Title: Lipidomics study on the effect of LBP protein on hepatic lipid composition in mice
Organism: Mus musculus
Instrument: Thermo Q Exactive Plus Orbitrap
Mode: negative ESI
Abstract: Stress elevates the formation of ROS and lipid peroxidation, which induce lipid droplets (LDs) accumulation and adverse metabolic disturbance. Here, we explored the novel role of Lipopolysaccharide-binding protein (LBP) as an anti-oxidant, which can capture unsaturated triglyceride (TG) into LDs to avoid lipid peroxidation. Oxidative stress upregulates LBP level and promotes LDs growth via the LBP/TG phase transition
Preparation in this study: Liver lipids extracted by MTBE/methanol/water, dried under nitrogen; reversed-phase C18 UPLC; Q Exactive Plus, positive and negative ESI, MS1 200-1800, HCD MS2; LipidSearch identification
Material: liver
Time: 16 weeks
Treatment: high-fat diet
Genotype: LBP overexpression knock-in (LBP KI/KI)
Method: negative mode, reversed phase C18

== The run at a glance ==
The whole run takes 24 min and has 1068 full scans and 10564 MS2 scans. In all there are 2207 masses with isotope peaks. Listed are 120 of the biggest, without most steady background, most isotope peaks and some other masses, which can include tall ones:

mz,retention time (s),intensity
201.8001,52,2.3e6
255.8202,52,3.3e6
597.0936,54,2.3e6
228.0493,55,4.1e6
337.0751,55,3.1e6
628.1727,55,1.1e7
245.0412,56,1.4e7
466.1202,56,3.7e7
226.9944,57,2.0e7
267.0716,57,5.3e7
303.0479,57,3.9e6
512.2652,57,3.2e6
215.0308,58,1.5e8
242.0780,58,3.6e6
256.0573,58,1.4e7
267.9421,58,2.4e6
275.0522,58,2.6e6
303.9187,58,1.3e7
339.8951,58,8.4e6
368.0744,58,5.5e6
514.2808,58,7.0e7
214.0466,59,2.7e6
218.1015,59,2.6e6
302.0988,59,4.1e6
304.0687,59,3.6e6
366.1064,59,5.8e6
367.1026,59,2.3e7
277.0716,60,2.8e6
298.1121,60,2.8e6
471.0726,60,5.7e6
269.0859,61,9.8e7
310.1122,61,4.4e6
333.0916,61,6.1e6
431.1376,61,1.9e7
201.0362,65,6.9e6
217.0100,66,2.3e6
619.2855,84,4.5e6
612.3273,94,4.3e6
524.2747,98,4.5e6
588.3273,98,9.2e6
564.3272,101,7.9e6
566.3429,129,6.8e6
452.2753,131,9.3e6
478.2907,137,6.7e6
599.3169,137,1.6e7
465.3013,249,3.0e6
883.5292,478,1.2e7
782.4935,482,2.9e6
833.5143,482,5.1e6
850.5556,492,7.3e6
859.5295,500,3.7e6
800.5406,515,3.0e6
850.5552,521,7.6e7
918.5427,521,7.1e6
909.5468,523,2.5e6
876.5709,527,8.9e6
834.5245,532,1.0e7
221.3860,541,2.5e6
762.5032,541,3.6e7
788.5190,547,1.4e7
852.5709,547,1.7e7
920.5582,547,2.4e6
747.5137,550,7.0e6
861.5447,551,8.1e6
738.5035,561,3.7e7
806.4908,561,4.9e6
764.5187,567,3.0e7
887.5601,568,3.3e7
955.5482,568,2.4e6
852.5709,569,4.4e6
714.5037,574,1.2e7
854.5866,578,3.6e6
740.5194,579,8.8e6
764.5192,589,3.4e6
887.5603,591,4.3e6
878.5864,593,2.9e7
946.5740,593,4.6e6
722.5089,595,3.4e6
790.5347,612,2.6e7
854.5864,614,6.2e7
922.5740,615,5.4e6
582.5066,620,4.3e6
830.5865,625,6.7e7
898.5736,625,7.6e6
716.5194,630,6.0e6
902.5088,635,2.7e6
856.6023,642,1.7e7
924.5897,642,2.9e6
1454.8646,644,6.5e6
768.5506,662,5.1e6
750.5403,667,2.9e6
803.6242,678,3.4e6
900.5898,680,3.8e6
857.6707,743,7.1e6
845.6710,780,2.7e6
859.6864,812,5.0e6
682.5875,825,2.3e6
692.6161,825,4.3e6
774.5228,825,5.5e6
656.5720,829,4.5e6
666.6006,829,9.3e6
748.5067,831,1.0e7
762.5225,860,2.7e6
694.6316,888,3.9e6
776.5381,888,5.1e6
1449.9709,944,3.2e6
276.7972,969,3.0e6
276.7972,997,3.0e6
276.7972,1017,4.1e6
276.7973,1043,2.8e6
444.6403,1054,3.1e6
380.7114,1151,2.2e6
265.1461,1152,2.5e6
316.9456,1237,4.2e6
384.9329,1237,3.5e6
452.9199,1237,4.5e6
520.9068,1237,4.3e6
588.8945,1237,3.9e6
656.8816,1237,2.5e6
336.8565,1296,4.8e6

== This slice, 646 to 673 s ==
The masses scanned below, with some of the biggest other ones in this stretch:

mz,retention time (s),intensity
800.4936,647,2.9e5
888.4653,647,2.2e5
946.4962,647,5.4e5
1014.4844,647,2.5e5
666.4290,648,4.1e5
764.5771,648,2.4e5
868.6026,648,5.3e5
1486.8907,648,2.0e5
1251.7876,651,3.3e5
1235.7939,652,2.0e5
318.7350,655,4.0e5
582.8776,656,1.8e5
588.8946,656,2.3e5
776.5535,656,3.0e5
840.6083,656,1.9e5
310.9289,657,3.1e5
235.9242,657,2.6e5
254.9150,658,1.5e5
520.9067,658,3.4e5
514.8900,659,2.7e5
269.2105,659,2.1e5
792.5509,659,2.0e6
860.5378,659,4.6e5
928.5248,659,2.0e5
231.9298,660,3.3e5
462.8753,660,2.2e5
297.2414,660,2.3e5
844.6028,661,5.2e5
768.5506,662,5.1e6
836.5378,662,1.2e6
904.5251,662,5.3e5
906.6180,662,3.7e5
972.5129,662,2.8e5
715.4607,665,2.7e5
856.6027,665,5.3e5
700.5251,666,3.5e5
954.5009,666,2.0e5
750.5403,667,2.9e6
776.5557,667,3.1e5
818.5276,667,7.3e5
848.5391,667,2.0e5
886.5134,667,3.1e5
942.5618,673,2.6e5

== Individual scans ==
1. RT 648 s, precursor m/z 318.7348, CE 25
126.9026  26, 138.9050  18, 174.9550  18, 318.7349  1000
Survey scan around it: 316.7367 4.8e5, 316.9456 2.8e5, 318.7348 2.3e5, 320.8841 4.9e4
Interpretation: Likely inorganic or metal-containing ion. Estimated probability 0.80.

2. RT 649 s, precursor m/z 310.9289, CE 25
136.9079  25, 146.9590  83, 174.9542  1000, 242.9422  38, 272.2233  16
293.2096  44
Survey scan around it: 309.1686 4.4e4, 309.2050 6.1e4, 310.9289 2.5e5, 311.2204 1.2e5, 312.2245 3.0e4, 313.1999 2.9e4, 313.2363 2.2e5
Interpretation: Likely inorganic or metal-containing ion. Estimated probability 0.80.

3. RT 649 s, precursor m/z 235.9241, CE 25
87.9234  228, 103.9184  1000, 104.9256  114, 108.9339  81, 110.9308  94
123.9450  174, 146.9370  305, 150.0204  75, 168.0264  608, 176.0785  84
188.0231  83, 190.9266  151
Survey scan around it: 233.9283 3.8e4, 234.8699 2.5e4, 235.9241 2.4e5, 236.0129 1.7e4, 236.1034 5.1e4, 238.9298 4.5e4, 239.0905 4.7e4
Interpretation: Likely inorganic or metal-containing ion. Estimated probability 0.80.

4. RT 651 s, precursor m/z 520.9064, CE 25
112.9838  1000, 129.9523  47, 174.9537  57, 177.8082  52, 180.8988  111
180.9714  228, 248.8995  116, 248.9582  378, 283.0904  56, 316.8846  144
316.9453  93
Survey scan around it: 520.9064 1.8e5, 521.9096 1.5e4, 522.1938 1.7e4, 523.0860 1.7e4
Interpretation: Likely inorganic or metal-containing ion. Estimated probability 0.80.

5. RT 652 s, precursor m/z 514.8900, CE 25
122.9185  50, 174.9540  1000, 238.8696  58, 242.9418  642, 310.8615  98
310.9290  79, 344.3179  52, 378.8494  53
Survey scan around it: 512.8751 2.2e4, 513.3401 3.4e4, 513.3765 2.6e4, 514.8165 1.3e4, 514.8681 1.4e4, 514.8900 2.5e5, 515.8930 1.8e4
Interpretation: Likely inorganic or metal-containing ion. Estimated probability 0.80.

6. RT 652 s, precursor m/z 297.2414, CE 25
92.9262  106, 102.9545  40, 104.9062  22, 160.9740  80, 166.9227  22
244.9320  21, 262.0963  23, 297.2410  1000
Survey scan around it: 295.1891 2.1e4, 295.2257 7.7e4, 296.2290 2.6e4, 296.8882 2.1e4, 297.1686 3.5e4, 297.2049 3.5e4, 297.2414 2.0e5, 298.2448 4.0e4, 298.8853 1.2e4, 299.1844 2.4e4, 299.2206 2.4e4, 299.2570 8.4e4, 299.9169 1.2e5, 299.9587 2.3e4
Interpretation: Best ion formula, uncertain: C18H33O3-.

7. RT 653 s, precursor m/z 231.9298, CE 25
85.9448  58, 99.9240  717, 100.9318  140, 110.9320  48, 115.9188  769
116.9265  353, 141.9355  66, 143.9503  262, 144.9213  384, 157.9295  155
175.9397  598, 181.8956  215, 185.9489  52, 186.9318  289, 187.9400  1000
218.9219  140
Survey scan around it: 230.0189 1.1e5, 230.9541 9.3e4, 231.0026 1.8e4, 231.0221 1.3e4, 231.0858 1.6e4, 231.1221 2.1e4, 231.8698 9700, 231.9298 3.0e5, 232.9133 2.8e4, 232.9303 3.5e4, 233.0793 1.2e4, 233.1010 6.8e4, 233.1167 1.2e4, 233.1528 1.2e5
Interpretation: Likely inorganic or metal-containing ion. Estimated probability 0.80.

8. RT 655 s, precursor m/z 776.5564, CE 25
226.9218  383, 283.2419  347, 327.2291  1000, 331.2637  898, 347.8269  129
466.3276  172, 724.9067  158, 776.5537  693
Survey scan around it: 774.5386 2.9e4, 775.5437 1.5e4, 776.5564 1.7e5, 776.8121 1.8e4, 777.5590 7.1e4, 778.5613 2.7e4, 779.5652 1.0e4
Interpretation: The ion is C45H79NO7P-. A better scan would help confirm this.

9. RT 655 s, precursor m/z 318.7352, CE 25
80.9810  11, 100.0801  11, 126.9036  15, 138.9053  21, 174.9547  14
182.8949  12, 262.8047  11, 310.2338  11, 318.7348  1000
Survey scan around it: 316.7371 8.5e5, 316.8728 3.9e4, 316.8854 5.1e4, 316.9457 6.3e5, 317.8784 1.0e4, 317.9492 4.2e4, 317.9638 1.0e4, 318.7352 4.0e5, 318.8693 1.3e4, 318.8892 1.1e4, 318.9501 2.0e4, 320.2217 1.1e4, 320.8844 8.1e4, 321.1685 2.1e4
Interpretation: Likely inorganic or metal-containing ion. Estimated probability 0.65.

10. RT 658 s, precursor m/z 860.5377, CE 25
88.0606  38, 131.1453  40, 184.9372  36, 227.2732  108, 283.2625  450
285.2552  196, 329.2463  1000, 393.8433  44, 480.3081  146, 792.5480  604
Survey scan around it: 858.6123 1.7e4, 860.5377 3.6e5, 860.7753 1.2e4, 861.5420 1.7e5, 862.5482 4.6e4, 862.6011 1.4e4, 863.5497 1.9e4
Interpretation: Likely the lipid PE 40:5 (C45H80NO8P, [M-H+HCOONa]-). This ion alone may not settle the call. Estimated probability 0.82.
Fragment ions:
  227.2732 = C16H35-
  283.2625 = C18H35O2-
  329.2463 = C22H33O2-
  480.3081 = C30H42NO4-

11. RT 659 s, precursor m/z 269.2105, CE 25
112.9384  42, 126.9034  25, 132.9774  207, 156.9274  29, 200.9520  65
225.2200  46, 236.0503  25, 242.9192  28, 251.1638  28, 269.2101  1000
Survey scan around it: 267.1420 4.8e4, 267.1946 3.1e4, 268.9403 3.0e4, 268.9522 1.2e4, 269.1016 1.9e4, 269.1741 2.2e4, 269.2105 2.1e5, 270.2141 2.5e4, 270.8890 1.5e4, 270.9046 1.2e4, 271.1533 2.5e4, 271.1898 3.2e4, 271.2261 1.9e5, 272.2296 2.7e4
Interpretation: The ion is C16H29O3-. A better scan would help confirm this.

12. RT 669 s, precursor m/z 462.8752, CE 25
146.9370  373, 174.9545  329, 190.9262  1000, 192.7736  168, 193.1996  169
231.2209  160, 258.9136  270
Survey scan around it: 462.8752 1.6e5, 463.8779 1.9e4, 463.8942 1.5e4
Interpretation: Likely inorganic or metal-containing ion. Estimated probability 0.80.

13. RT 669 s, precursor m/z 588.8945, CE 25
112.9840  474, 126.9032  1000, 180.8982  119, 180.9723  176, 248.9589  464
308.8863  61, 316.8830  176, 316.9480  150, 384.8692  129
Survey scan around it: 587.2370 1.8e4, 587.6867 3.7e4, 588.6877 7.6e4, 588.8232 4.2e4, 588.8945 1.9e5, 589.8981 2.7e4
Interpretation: Likely inorganic or metal-containing ion. Estimated probability 0.80.

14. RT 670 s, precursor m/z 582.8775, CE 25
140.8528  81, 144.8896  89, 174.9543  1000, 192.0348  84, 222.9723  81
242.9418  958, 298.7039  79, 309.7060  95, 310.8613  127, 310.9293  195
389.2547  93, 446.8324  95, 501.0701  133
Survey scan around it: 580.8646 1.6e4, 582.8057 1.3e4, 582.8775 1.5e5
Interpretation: Likely inorganic or metal-containing ion. Estimated probability 0.80.

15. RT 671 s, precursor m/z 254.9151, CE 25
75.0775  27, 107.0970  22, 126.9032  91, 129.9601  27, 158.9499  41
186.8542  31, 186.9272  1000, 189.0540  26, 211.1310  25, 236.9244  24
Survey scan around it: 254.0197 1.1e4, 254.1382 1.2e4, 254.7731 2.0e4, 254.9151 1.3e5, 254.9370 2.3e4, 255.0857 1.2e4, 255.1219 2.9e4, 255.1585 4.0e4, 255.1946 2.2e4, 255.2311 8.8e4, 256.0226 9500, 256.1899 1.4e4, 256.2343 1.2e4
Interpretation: Likely inorganic or metal-containing ion. Estimated probability 0.80. The spectrum may be mixed.

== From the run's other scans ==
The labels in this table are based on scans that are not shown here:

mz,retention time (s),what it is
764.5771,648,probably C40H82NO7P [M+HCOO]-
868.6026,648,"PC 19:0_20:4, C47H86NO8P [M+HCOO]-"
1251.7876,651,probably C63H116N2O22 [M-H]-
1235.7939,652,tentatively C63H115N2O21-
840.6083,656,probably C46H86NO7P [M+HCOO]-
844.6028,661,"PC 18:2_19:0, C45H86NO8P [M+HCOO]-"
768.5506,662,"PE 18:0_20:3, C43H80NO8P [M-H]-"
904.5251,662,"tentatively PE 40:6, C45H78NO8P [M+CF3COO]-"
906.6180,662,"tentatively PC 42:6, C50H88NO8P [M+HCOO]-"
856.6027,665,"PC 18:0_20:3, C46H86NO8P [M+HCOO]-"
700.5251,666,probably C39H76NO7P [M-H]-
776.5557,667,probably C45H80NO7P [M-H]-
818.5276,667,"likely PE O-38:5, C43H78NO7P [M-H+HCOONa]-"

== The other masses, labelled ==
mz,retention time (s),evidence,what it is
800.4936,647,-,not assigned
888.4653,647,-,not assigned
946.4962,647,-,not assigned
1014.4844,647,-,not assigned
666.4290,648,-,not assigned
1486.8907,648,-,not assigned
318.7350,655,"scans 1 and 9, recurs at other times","probably an inorganic or metal-containing ion (perhaps background, or a peak's tail)"
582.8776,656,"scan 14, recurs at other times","probably an inorganic or metal-containing ion (perhaps background, or a peak's tail)"
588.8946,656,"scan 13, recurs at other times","probably an inorganic or metal-containing ion (perhaps background, or a peak's tail)"
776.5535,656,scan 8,probably C45H79NO7P-
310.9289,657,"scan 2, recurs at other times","probably an inorganic or metal-containing ion (perhaps background, or a peak's tail)"
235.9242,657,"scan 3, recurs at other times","probably an inorganic or metal-containing ion (perhaps background, or a peak's tail)"
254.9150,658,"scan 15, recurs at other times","probably an inorganic or metal-containing ion (perhaps background, or a peak's tail)"
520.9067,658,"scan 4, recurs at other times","probably an inorganic or metal-containing ion (perhaps background, or a peak's tail)"
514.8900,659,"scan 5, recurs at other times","probably an inorganic or metal-containing ion (perhaps background, or a peak's tail)"
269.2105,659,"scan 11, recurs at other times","probably C16H29O3- (perhaps background, or a peak's tail)"
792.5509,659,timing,probably [M-H]- of the molecule that gives 860.5378 (likely PE 40:5)
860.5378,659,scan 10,"likely PE 40:5, C45H80NO8P [M-H+HCOONa]-"
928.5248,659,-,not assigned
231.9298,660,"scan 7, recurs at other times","probably an inorganic or metal-containing ion (perhaps background, or a peak's tail)"
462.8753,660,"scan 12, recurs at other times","probably an inorganic or metal-containing ion (perhaps background, or a peak's tail)"
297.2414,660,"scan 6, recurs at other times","tentatively C18H33O3- (perhaps background, or a peak's tail)"
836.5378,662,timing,probably [M-H+HCOONa]- of the molecule that gives 768.5506 (PE 18:0_20:3)
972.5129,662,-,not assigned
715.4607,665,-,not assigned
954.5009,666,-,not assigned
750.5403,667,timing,probably [M-H]- of the molecule that gives 818.5276 (likely PE O-38:5)
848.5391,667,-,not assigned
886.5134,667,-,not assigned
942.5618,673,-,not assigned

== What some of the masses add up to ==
- At 659 s, 2 masses probably come from one molecule, likely PE 40:5 (C45H80NO8P): 860.5378 [M-H+HCOONa]- and 792.5509 [M-H]-.
- At 662 s, 2 masses probably come from one molecule, PE 18:0_20:3 (C43H80NO8P): 768.5506 [M-H]- and 836.5378 [M-H+HCOONa]-.
- At 667 s, 2 masses probably come from one molecule, likely PE O-38:5 (C43H78NO7P): 818.5276 [M-H+HCOONa]- and 750.5403 [M-H]-.